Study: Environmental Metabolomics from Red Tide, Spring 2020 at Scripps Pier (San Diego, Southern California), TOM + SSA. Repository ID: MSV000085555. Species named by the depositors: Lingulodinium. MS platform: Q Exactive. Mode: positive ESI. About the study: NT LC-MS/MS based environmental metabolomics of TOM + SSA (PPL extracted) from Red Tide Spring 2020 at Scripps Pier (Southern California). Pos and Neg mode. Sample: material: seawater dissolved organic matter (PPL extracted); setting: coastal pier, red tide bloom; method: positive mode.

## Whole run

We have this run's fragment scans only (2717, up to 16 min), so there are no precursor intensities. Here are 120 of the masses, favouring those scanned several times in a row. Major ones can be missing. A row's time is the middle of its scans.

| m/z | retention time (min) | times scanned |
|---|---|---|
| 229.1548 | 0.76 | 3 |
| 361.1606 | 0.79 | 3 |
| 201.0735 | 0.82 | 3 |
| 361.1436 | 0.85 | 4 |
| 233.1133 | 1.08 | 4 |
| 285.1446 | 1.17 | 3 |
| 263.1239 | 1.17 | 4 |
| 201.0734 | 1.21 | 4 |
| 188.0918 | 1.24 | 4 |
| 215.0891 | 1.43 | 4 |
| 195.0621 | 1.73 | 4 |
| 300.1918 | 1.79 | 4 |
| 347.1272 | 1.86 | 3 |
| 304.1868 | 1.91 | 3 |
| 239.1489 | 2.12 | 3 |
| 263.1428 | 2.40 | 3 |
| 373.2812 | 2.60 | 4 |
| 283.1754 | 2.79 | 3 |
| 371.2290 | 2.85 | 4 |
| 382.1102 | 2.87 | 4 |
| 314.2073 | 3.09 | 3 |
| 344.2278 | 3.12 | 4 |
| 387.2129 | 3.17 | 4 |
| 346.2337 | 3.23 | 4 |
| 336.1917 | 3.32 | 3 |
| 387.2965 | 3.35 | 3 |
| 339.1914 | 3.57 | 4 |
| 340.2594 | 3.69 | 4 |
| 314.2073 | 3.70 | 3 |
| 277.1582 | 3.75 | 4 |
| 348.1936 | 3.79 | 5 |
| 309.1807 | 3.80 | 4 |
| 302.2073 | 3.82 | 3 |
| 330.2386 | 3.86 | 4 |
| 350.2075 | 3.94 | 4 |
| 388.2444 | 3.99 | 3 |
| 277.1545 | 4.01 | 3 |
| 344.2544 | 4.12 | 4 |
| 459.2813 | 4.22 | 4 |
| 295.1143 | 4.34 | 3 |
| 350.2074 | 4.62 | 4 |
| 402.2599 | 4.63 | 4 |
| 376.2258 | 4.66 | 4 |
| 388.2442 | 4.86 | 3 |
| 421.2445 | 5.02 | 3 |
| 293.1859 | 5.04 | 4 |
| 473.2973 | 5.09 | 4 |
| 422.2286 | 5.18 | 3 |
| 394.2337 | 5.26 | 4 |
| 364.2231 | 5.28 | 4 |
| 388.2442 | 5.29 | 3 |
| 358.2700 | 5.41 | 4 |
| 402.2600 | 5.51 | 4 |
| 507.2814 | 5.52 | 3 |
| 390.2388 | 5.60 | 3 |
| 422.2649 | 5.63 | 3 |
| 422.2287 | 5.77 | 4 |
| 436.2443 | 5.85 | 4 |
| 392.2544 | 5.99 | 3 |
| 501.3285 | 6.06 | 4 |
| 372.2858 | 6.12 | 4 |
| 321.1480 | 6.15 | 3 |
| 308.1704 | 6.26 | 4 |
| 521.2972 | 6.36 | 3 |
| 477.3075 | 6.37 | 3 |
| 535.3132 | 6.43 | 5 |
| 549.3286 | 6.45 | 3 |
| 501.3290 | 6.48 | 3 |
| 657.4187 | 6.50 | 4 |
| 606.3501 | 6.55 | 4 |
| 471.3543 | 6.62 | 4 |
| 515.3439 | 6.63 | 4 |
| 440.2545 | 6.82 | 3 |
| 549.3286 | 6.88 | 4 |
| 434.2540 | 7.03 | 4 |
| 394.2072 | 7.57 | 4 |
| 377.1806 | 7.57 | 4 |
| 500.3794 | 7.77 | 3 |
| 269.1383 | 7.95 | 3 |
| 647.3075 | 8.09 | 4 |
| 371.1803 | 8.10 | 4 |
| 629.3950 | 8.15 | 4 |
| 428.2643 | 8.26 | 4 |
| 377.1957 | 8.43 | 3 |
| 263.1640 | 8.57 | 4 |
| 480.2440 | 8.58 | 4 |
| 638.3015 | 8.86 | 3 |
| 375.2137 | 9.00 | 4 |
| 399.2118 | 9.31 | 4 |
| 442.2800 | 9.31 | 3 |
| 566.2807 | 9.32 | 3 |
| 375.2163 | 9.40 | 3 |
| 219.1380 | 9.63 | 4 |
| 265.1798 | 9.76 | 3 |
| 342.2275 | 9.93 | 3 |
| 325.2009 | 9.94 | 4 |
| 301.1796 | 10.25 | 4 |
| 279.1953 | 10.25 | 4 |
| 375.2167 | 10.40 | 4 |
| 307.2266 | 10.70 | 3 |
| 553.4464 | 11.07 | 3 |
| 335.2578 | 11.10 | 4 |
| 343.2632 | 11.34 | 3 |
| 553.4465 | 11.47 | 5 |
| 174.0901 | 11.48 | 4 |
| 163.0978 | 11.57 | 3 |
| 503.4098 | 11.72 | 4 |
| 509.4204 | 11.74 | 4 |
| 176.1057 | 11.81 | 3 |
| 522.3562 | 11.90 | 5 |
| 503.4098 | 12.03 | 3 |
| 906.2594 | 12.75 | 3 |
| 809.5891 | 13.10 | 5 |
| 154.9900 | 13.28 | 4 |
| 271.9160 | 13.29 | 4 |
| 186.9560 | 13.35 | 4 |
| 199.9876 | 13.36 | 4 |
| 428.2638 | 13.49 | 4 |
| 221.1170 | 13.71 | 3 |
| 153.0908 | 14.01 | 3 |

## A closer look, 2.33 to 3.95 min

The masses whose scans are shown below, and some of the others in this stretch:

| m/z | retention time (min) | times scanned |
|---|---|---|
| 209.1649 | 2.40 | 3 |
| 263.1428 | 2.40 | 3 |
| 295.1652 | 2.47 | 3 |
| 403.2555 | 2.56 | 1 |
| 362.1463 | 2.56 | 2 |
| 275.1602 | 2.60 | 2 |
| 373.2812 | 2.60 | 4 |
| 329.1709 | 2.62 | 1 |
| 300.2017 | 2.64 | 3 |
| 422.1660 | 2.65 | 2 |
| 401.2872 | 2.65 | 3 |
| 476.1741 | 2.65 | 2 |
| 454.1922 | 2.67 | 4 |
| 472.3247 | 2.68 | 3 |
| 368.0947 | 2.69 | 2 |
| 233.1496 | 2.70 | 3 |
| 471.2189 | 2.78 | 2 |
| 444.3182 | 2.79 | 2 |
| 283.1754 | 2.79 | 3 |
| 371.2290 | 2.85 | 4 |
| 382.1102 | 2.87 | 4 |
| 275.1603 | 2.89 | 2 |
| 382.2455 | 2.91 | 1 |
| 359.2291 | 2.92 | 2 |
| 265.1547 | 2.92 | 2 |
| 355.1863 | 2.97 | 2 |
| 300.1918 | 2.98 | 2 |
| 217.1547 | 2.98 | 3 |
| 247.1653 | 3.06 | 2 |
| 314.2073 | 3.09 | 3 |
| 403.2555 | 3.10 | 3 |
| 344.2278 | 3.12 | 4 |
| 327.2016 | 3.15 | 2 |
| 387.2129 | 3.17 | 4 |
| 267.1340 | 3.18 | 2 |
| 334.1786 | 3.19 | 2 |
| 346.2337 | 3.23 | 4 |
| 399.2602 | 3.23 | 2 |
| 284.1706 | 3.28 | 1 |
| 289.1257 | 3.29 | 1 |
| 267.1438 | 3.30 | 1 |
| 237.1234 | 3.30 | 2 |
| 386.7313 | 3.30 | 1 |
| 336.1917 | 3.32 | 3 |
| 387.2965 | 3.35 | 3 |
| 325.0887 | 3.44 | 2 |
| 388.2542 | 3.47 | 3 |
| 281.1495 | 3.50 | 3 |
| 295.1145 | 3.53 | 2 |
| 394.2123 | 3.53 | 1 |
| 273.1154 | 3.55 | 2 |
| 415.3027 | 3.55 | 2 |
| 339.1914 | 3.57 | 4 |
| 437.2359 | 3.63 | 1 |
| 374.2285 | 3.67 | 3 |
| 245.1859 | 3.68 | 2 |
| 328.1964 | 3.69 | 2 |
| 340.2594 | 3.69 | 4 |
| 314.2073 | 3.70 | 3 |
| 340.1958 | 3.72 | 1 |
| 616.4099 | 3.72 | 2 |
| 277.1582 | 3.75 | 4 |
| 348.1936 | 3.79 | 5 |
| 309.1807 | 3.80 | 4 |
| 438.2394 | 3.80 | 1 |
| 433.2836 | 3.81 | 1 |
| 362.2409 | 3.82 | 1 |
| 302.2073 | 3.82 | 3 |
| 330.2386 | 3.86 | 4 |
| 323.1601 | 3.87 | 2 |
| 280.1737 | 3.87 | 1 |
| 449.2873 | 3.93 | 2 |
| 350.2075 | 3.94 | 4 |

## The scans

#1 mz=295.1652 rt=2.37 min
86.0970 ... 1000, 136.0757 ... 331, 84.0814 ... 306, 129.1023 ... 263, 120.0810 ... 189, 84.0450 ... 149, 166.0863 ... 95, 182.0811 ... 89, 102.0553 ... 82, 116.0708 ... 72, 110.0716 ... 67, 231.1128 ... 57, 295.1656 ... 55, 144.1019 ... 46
[M+H]+ of C15H22N2O4: H-Leu-Tyr-OH, CC(C)CC(N)C(=O)NC(Cc1ccc(O)cc1)C(=O)O, or an isomer much like it. (p = 0.92). Class: Carboxylic acids and derivatives.
Chance of each structure for C15H22N2O4 [M+H]+: H-Leu-Tyr-OH, CC(C)CC(N)C(=O)NC(Cc1ccc(O)cc1)C(=O)O: 44% | Ile-Tyr, CCC(C)C(N)C(=O)NC(Cc1ccc(O)cc1)C(=O)O: 7% | other: 49%
Peaks: 295.1656 C15H23N2O4+ (precursor) | 231.1128 C13H15N2O2+ | 182.0811 C9H12NO3+ (C6H11NO lost) | 166.0863 C9H12NO2+ (C6H11NO2 lost) | 144.1019 C7H14NO2+ (C8H9NO2 lost) | 136.0757 C8H10NO+ (C7H13NO3 lost) | 129.1023 C6H13N2O+ (C9H10O3 lost) | 116.0708 C5H10NO2+ (C10H13NO2 lost) | 102.0553 C4H8NO2+ (C11H15NO2 lost) | 86.0970 C5H12N+ | 84.0814 C5H10N+ | 84.0450 C4H6NO+

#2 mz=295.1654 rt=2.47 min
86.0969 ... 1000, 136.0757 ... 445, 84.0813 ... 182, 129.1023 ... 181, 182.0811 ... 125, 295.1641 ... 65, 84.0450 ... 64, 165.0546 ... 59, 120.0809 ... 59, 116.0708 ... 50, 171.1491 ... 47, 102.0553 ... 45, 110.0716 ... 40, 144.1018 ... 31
[M+H]+ of C15H22N2O4: H-Leu-Tyr-OH, CC(C)CC(N)C(=O)NC(Cc1ccc(O)cc1)C(=O)O, or an isomer much like it. (p = 0.94). Class: Carboxylic acids and derivatives.
Chance of each structure for C15H22N2O4 [M+H]+: H-Leu-Tyr-OH, CC(C)CC(N)C(=O)NC(Cc1ccc(O)cc1)C(=O)O: 45% | Ile-Tyr, CCC(C)C(N)C(=O)NC(Cc1ccc(O)cc1)C(=O)O: 7% | other: 48%
Peaks: 295.1641 C15H23N2O4+ (precursor) | 182.0811 C9H12NO3+ (C6H11NO lost) | 171.1491 C9H19N2O+ (C6H4O3 lost) | 165.0546 C9H9O3+ (C6H14N2O lost) | 136.0757 C8H10NO+ (C7H13NO3 lost) | 129.1023 C6H13N2O+ (C9H10O3 lost) | 116.0708 C5H10NO2+ (C10H13NO2 lost) | 102.0553 C4H8NO2+ (C11H15NO2 lost) | 86.0969 C5H12N+ | 84.0813 C5H10N+ | 84.0450 C4H6NO+

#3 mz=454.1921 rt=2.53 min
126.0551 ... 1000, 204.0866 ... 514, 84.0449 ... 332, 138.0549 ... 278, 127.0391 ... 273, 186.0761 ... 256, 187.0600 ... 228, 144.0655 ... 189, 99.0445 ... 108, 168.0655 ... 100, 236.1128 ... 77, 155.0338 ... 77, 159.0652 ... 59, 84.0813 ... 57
The ion is C18H32NO12+. (p = 1.00). Class: Organooxygen compounds.
Peaks: 236.1128 C9H18NO6+ | 204.0866 C8H14NO5+ | 187.0600 C8H11O5+ | 186.0761 C8H12NO4+ | 168.0655 C8H10NO3+ | 159.0652 C7H11O4+ | 155.0338 C7H7O4+ | 144.0655 C6H10NO3+ | 138.0549 C7H8NO2+ | 127.0391 C6H7O3+ | 126.0551 C6H8NO2+ | 99.0445 C5H7O2+ | 84.0813 C5H10N+ | 84.0449 C4H6NO+

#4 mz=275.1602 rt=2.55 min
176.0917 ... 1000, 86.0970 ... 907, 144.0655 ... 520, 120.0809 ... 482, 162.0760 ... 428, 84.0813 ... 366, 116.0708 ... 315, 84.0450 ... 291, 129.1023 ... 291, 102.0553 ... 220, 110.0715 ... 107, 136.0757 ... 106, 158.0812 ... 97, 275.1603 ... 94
Ion C12H23N2O5+, likely [M+H]+ of C12H22N2O5; structure open. (p = 0.99). Class: Carboxylic acids and derivatives.
Peaks: 275.1603 C12H23N2O5+ (precursor) | 176.0917 C7H14NO4+ (C5H9NO lost) | 162.0760 C6H12NO4+ (C6H11NO lost) | 158.0812 C7H12NO3+ (C5H11NO2 lost) | 144.0655 C6H10NO3+ (C6H13NO2 lost) | 136.0757 C8H10NO+ | 129.1023 C6H13N2O+ (C6H10O4 lost) | 116.0708 C5H10NO2+ (C7H13NO3 lost) | 102.0553 C4H8NO2+ (C8H15NO3 lost) | 86.0970 C5H12N+ (C7H11NO5 lost) | 84.0813 C5H10N+ (C7H13NO5 lost) | 84.0450 C4H6NO+ (C8H17NO4 lost)

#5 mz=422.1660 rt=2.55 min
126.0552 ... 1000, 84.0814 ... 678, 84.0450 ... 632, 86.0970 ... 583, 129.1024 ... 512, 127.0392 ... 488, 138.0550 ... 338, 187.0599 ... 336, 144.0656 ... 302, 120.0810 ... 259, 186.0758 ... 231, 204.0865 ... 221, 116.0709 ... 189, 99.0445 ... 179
Ion formula probably C17H28NO11+. (p = 0.88).
Peaks: 204.0865 C8H14NO5+ | 187.0599 C8H11O5+ | 186.0758 C8H12NO4+ | 144.0656 C6H10NO3+ | 138.0550 C7H8NO2+ | 127.0392 C6H7O3+ | 126.0552 C6H8NO2+ | 116.0709 C5H10NO2+ | 99.0445 C5H7O2+ | 86.0970 C5H12N+ | 84.0814 C5H10N+ | 84.0450 C4H6NO+

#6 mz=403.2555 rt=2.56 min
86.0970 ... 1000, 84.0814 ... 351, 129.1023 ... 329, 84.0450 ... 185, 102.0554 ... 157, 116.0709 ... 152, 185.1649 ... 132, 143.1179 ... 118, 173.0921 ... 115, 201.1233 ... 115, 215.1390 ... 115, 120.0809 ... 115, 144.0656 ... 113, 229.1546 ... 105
Ion C18H35N4O6+, likely [M+H]+ of C18H34N4O6; structure open. (p = 0.95).
Peaks: 229.1546 C11H21N2O3+ (C7H14N2O3 lost) | 215.1390 C10H19N2O3+ (C8H16N2O3 lost) | 201.1233 C9H17N2O3+ | 185.1649 C10H21N2O+ | 173.0921 C7H13N2O3+ | 144.0656 C6H10NO3+ | 143.1179 C7H15N2O+ | 129.1023 C6H13N2O+ | 116.0709 C5H10NO2+ | 102.0554 C4H8NO2+ | 86.0970 C5H12N+ | 84.0814 C5H10N+ | 84.0450 C4H6NO+

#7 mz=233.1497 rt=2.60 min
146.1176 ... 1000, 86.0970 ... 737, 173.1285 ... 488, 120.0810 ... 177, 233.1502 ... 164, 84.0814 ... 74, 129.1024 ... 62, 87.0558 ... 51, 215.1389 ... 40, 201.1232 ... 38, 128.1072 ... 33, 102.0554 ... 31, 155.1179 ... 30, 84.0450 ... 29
The ion is C10H21N2O4+. (p = 1.00). Class: Carboxylic acids and derivatives. May be an in-source fragment.
Peaks: 233.1502 C10H21N2O4+ (precursor) | 173.1285 C8H17N2O2+ (C2H4O2 lost) | 146.1176 C7H16NO2+ (C3H5NO2 lost) | 129.1024 C6H13N2O+ (C4H8O3 lost) | 87.0558 C3H7N2O+ (C7H14O3 lost) | 86.0970 C5H12N+ (C5H9NO4 lost) | 84.0814 C5H10N+ (C5H11NO4 lost)

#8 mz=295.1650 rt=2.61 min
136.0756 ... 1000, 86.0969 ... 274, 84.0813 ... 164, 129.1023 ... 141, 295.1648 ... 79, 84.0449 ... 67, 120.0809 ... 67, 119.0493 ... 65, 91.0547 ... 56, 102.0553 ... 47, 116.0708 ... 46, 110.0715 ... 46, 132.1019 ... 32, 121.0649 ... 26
[M+H]+ of C15H22N2O4: H-Tyr-Ile-OH, CCC(C)C(NC(=O)C(N)Cc1ccc(O)cc1)C(=O)O, or an isomer much like it. (p = 0.91). Class: Carboxylic acids and derivatives.
Chance of each structure for C15H22N2O4 [M+H]+: H-Tyr-Ile-OH, CCC(C)C(NC(=O)C(N)Cc1ccc(O)cc1)C(=O)O: 16% | H-Tyr-Leu-OH, CC(C)CC(NC(=O)C(N)Cc1ccc(O)cc1)C(=O)O: 9% | other: 75%
Peaks: 295.1648 C15H23N2O4+ (precursor) | 136.0756 C8H10NO+ (C7H13NO3 lost) | 129.1023 C6H13N2O+ (C9H10O3 lost) | 119.0493 C8H7O+ (C7H16N2O3 lost) | 116.0708 C5H10NO2+ (C10H13NO2 lost) | 102.0553 C4H8NO2+ (C11H15NO2 lost) | 91.0547 C7H7+ | 86.0969 C5H12N+ | 84.0813 C5H10N+ | 84.0449 C4H6NO+

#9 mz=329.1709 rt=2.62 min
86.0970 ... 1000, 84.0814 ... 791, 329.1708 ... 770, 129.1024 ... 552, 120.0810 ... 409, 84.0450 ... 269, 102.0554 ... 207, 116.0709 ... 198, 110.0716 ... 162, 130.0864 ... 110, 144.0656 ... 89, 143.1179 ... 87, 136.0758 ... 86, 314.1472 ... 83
Ranked ion formulas (unconfirmed): C15H25N2O6+ 0.59. If right, neutral C15H24N2O6, [M+H]+. Under C15H25N2O6+: fragment formulas: 144.0656 C6H10NO3+, 143.1179 C7H15N2O+, 136.0758 C8H10NO+, 130.0864 C6H12NO2+, 129.1024 C6H13N2O+, 116.0709 C5H10NO2+, 102.0554 C4H8NO2+, 86.0970 C5H12N+, 84.0814 C5H10N+, 84.0450 C4H6NO+.

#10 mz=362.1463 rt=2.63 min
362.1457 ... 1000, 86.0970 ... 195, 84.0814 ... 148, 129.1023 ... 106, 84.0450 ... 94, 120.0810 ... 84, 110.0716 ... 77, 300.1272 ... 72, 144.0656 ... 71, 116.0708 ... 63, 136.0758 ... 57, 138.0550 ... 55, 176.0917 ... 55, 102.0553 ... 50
Fragments with one fitting formula: 144.0656 C6H10NO3+, 138.0550 C7H8NO2+, 136.0758 C8H10NO+, 129.1023 C6H13N2O+, 116.0708 C5H10NO2+, 110.0716 C5H8N3+, 102.0553 C4H8NO2+, 86.0970 C5H12N+, 84.0814 C5H10N+, 84.0450 C4H6NO+.

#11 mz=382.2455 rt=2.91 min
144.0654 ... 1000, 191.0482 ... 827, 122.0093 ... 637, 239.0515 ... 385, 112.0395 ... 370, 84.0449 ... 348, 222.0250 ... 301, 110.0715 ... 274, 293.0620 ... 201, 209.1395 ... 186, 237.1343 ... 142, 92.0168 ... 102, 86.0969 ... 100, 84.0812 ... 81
Fragments with one fitting formula: 144.0654 C6H10NO3+, 112.0395 C5H6NO2+, 110.0715 C5H8N3+, 86.0969 C5H12N+, 84.0812 C5H10N+, 84.0449 C4H6NO+.

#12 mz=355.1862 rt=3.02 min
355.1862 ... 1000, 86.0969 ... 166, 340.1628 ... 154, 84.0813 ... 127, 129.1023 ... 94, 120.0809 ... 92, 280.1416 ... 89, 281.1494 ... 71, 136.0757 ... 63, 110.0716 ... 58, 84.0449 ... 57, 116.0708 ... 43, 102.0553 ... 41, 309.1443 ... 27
Losses from the precursor: C2H6O to 309.1443. Ranked ion formulas (unconfirmed): C17H27N2O6+ 0.70. Under C17H27N2O6+: fragment formulas: 309.1443 C15H21N2O5+, 281.1494 C14H21N2O4+, 136.0757 C8H10NO+, 129.1023 C6H13N2O+, 116.0708 C5H10NO2+, 102.0553 C4H8NO2+, 86.0969 C5H12N+, 84.0813 C5H10N+, 84.0449 C4H6NO+.

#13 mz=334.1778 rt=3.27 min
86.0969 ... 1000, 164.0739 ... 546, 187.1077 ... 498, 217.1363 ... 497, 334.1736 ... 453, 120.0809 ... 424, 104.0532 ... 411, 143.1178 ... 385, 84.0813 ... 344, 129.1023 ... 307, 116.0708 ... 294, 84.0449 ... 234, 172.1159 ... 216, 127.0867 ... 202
Fragments with one fitting formula: 143.1178 C7H15N2O+, 129.1023 C6H13N2O+, 127.0867 C6H11N2O+, 116.0708 C5H10NO2+, 86.0969 C5H12N+, 84.0813 C5H10N+, 84.0449 C4H6NO+.

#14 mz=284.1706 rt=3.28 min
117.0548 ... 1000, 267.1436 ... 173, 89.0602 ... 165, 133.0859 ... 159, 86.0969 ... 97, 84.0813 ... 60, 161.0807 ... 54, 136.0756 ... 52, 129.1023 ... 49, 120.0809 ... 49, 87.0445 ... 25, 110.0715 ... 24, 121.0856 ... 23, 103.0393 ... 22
Tentatively COC(=O)COCCOCCOCCOCCO (C11H22O7, [M+NH4]+). (p = 0.68). Class: Carboxylic acids and derivatives.
Chance of each structure for C11H22O7 [M+NH4]+: COC(=O)COCCOCCOCCOCCO: 68% | other: 32%
Peaks: 267.1436 C11H23O7+ (NH3 lost) | 133.0859 C6H13O3+ (C5H13NO4 lost) | 117.0548 C5H9O3+ | 89.0602 C4H9O2+ (C7H17NO5 lost)

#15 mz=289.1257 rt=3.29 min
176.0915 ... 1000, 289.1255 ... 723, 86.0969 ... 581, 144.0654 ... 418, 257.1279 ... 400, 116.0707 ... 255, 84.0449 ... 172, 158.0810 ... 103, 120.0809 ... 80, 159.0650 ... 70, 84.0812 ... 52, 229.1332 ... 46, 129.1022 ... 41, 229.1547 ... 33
Comes out with scan 14, and the two masses fit one molecule, C11H22O7, as [M+NH4]+ there and [M+Na]+ here. Going by this scan only: Fragments with one fitting formula: 158.0810 C7H12NO3+, 144.0654 C6H10NO3+, 116.0707 C5H10NO2+, 86.0969 C5H12N+, 84.0812 C5H10N+, 84.0449 C4H6NO+.

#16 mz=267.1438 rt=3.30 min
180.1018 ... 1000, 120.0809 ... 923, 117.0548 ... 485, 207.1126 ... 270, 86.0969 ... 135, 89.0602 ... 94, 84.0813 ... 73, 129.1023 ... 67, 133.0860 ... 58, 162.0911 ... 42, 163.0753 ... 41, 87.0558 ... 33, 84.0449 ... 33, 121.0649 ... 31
Comes out with scan 14, and the two masses fit one molecule, C11H22O7, as [M+NH4]+ there and [M+H]+ here. Without that clue: Fragments with one fitting formula: 133.0860 C6H13O3+, 129.1023 C6H13N2O+, 117.0548 C5H9O3+, 89.0602 C4H9O2+, 86.0969 C5H12N+, 84.0813 C5H10N+.

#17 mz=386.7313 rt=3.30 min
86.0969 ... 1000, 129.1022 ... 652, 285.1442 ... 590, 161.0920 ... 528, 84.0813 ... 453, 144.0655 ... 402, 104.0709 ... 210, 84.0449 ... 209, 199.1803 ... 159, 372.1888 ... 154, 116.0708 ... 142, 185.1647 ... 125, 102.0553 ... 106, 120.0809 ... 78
Fragments with one fitting formula: 161.0920 C6H13N2O3+, 144.0655 C6H10NO3+, 129.1022 C6H13N2O+, 116.0708 C5H10NO2+, 104.0709 C4H10NO2+, 102.0553 C4H8NO2+, 86.0969 C5H12N+, 84.0813 C5H10N+, 84.0449 C4H6NO+.

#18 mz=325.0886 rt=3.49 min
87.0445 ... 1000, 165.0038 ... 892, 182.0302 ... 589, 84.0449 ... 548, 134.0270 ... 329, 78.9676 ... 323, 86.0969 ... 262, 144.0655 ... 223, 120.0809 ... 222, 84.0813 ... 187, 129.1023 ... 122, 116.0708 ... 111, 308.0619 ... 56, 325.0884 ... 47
Ion C11H21N2O5S2+, likely [M+H]+ of C11H20N2O5S2; structure open. (p = 0.81). Class: Carboxylic acids and derivatives.
Peaks: 325.0884 C11H21N2O5S2+ (precursor) | 308.0619 C11H18NO5S2+ (NH3 lost) | 182.0302 C5H12NO2S2+ (C6H9NO3 lost) | 165.0038 C5H9O2S2+ (C6H12N2O3 lost) | 144.0655 C6H10NO3+ (C5H11NO2S2 lost) | 134.0270 C4H8NO2S+ (C7H13NO3S lost) | 129.1023 C6H13N2O+ (C5H8O4S2 lost) | 116.0708 C5H10NO2+ | 87.0445 C4H7O2+ | 86.0969 C5H12N+ | 84.0813 C5H10N+ | 84.0449 C4H6NO+ | 78.9676 CH3S2+

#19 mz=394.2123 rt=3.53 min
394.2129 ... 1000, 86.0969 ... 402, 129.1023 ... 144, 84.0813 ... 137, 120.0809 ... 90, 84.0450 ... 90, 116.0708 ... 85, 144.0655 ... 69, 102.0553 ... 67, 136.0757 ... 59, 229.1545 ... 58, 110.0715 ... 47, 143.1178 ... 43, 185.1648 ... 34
Ranked ion formulas (unconfirmed): C23H28N3O3+ 0.80. If right, neutral C23H27N3O3, [M+H]+. Under C23H28N3O3+: fragments: 229.1545 C11H21N2O3+, 185.1648 C10H21N2O+, 144.0655 C6H10NO3+, 143.1178 C7H15N2O+, 136.0757 C8H10NO+, 129.1023 C6H13N2O+, 116.0708 C5H10NO2+, 110.0715 C5H8N3+, 102.0553 C4H8NO2+, 86.0969 C5H12N+, 84.0813 C5H10N+, 84.0450 C4H6NO+.

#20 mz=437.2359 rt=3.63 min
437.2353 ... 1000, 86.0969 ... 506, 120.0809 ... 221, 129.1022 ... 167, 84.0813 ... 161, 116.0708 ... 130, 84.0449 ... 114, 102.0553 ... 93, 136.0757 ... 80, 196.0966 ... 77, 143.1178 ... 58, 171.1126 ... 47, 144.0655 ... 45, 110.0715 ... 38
Fragments with one fitting formula: 171.1126 C8H15N2O2+, 144.0655 C6H10NO3+, 143.1178 C7H15N2O+, 136.0757 C8H10NO+, 129.1022 C6H13N2O+, 116.0708 C5H10NO2+, 110.0715 C5H8N3+, 102.0553 C4H8NO2+, 86.0969 C5H12N+, 84.0813 C5H10N+, 84.0449 C4H6NO+.

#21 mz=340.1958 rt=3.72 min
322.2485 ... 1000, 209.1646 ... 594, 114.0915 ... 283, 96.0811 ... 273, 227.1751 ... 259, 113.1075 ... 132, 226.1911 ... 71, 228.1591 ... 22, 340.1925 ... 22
Ion formula probably C17H27N2O5+. The selected precursor is its M+1 isotope peak. (p = 0.68)

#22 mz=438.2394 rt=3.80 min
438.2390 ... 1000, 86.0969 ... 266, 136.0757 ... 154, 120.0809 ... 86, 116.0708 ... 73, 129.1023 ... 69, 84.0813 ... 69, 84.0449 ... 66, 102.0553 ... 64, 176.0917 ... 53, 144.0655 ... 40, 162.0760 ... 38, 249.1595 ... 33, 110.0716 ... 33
Fragments with one fitting formula: 144.0655 C6H10NO3+, 136.0757 C8H10NO+, 129.1023 C6H13N2O+, 116.0708 C5H10NO2+, 110.0716 C5H8N3+, 102.0553 C4H8NO2+, 86.0969 C5H12N+, 84.0813 C5H10N+, 84.0449 C4H6NO+. Ranked ion formulas (unconfirmed): C25H32N3O4+ 0.14.

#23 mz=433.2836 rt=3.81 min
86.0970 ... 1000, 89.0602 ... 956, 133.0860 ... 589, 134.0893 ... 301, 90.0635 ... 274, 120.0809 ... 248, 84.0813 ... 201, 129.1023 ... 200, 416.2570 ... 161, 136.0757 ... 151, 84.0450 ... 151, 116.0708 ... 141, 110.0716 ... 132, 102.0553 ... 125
Losses from the precursor: NH3 to 416.2570. Ranked ion formulas (unconfirmed): C20H41N4O4S+ 0.58. If right, neutral C20H40N4O4S, [M+H]+. Under C20H41N4O4S+: assigned product ions: 416.2570 C20H38N3O4S+, 136.0757 C8H10NO+, 129.1023 C6H13N2O+, 116.0708 C5H10NO2+, 110.0716 C5H8N3+, 102.0553 C4H8NO2+, 86.0970 C5H12N+, 84.0813 C5H10N+, 84.0450 C4H6NO+.

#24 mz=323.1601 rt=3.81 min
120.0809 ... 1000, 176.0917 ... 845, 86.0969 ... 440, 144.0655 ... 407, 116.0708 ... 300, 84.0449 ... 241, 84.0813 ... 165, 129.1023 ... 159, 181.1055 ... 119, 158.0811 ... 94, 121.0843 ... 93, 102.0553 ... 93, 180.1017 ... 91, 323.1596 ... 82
[M+H]+ of C16H22N2O5; a weak lead is COC(=O)CCC(NC(=O)C(N)Cc1ccccc1)C(=O)OC or something close to it. (p = 0.69). Class: Carboxylic acids and derivatives.
Peaks: 323.1596 C16H23N2O5+ (precursor) | 180.1017 C10H14NO2+ (C6H9NO3 lost) | 176.0917 C7H14NO4+ (C9H9NO lost) | 158.0811 C7H12NO3+ (C9H11NO2 lost) | 144.0655 C6H10NO3+ (C10H13NO2 lost) | 129.1023 C6H13N2O+ (C10H10O4 lost) | 116.0708 C5H10NO2+ | 102.0553 C4H8NO2+ | 86.0969 C5H12N+ | 84.0813 C5H10N+ | 84.0449 C4H6NO+

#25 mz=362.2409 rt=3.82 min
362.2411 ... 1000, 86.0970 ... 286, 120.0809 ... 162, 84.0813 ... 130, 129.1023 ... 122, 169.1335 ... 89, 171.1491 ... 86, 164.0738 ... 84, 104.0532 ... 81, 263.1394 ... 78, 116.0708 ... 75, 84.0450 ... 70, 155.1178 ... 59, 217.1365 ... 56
Ion formula probably C18H33N3NaO3+. Another ion of the same compound would help confirm this. (p = 0.76).
Peaks: 362.2411 C18H33N3NaO3+ (precursor) | 171.1491 C9H19N2O+ (C9H14NNaO2 lost) | 169.1335 C9H17N2O+ (C9H16NNaO2 lost) | 155.1178 C8H15N2O+ | 129.1023 C6H13N2O+ | 116.0708 C5H10NO2+ | 86.0970 C5H12N+ | 84.0813 C5H10N+ | 84.0450 C4H6NO+

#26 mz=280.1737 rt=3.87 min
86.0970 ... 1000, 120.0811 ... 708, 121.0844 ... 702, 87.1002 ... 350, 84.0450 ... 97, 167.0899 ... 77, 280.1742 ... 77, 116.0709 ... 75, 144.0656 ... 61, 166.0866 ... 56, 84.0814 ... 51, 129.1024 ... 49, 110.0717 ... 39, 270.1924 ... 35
[M+H]+ of C15H22N2O3; a weak lead is H-Leu-Phe-OH, CC(C)CC(N)C(=O)NC(Cc1ccccc1)C(=O)O or something close to it. (p = 0.69) Class: Carboxylic acids and derivatives. The selected precursor is its M+1 isotope peak.

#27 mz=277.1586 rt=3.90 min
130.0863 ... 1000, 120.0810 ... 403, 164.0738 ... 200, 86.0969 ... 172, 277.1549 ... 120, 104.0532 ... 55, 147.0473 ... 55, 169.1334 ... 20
Ion formula probably C12H25N2O3S+. (p = 0.61). Class: Carboxylic acids and derivatives.
Peaks: 164.0738 C6H14NO2S+ (C6H11NO lost) | 147.0473 C6H11O2S+ (C6H14N2O lost) | 130.0863 C6H12NO2+ (C6H13NOS lost) | 104.0532 C4H10NS+ (C8H15NO3 lost) | 86.0969 C5H12N+ (C7H13NO3S lost)

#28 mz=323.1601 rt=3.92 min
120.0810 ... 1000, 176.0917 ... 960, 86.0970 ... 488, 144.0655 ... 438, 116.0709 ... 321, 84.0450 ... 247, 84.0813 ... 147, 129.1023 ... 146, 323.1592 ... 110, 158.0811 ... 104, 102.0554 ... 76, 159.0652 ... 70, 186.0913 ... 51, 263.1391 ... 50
[M+H]+ of C16H22N2O5; probably COC(=O)CCC(NC(=O)C(N)Cc1ccccc1)C(=O)OC or a near isomer. (p = 0.70). Class: Carboxylic acids and derivatives.
Peaks: 323.1592 C16H23N2O5+ (precursor) | 263.1391 C14H19N2O3+ (C2H4O2 lost) | 186.0913 C12H12NO+ (C4H11NO4 lost) | 176.0917 C7H14NO4+ (C9H9NO lost) | 159.0652 C7H11O4+ (C9H12N2O lost) | 158.0811 C7H12NO3+ (C9H11NO2 lost) | 144.0655 C6H10NO3+ (C10H13NO2 lost) | 129.1023 C6H13N2O+ (C10H10O4 lost) | 116.0709 C5H10NO2+ | 102.0554 C4H8NO2+ | 86.0970 C5H12N+ | 84.0813 C5H10N+ | 84.0450 C4H6NO+

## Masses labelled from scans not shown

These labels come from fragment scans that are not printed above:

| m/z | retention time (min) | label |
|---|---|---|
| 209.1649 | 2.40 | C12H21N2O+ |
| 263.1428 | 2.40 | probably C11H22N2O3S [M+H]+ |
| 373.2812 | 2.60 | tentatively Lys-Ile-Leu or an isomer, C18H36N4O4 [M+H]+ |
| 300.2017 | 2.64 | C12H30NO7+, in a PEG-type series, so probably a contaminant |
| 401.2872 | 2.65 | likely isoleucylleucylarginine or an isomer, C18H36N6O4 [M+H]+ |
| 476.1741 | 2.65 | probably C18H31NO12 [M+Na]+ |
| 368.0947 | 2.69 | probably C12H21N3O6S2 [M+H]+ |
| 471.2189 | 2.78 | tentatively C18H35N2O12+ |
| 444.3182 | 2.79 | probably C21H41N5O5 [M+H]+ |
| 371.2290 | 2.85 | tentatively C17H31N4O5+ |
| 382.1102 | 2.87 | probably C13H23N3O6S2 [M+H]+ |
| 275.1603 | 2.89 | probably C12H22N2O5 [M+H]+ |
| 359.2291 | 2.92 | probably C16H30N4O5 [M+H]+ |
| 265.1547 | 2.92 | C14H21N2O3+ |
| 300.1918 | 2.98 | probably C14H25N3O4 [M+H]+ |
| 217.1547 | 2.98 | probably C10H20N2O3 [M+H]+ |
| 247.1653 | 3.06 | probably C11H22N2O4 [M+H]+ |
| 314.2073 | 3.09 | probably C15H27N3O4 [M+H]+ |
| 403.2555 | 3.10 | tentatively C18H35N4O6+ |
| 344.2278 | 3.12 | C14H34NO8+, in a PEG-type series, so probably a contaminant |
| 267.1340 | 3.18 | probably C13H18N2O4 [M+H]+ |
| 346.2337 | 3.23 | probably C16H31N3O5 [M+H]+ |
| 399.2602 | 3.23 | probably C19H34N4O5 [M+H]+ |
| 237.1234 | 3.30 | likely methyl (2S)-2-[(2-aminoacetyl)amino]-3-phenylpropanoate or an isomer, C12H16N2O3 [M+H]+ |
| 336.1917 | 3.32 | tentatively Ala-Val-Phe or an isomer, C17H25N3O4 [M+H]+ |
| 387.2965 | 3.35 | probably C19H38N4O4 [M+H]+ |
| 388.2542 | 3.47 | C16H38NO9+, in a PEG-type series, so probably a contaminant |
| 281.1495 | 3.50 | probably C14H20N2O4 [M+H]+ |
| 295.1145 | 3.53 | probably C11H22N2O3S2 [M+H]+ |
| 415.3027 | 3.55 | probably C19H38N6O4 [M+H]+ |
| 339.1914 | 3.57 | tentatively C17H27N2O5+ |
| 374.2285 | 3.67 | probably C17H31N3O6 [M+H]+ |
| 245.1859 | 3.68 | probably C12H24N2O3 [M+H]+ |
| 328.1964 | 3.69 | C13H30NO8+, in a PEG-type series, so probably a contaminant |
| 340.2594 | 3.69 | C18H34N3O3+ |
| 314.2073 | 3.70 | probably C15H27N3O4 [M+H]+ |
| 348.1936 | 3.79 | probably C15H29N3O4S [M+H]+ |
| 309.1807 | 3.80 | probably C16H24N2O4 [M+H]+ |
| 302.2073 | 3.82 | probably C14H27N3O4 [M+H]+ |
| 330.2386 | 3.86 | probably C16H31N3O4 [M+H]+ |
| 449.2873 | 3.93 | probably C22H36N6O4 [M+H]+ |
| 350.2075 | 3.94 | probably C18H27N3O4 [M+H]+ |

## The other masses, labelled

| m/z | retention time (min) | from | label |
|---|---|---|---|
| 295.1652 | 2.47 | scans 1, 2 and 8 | H-Leu-Tyr-OH or an isomer, C15H22N2O4 [M+H]+ |
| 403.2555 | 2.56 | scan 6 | probably C18H34N4O6 [M+H]+ |
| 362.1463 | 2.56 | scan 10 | not assigned |
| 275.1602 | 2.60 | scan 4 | probably C12H22N2O5 [M+H]+ |
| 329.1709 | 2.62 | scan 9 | not assigned |
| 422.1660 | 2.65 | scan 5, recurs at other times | tentatively C17H28NO11+ (perhaps background, or a peak's tail) |
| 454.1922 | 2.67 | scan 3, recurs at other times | C18H32NO12+ (perhaps background, or a peak's tail) |
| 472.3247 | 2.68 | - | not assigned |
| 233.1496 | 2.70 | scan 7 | C10H21N2O4+ |
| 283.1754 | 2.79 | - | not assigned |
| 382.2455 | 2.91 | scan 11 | not assigned |
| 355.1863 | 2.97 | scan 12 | not assigned |
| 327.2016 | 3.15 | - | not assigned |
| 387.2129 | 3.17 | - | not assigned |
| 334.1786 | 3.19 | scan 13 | not assigned |
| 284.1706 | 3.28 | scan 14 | tentatively COC(=O)COCCOCCOCCOCCO, C11H22O7 [M+NH4]+, usually a lab contaminant |
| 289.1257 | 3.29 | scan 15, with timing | probably [M+Na]+ of the molecule that gives 284.1706 (tentatively COC(=O)COCCOCCOCCOCCO), usually a lab contaminant |
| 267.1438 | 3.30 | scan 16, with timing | probably [M+H]+ of the molecule that gives 284.1706 (tentatively COC(=O)COCCOCCOCCOCCO), usually a lab contaminant |
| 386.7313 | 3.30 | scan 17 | not assigned |
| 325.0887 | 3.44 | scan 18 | probably C11H20N2O5S2 [M+H]+ |
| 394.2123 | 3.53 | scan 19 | not assigned |
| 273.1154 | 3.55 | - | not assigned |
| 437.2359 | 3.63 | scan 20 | not assigned |
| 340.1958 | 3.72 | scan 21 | perhaps an isotope peak of C17H27N2O5+ |
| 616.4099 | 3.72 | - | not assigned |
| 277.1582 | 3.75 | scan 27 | tentatively C12H25N2O3S+ |
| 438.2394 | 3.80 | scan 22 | not assigned |
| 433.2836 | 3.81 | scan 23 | not assigned |
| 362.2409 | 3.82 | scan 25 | tentatively C18H33N3NaO3+ |
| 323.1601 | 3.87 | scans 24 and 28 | likely COC(=O)CCC(NC(=O)C(N)Cc1ccccc1)C(=O)OC or an isomer, C16H22N2O5 [M+H]+ |
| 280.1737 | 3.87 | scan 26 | perhaps an isotope peak of C15H23N2O3+ |

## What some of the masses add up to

- At 3.28 min, 3 masses probably come from one molecule, tentatively COC(=O)COCCOCCOCCOCCO (C11H22O7), usually a lab contaminant: 284.1706 [M+NH4]+, 267.1438 [M+H]+ and 289.1257 [M+Na]+.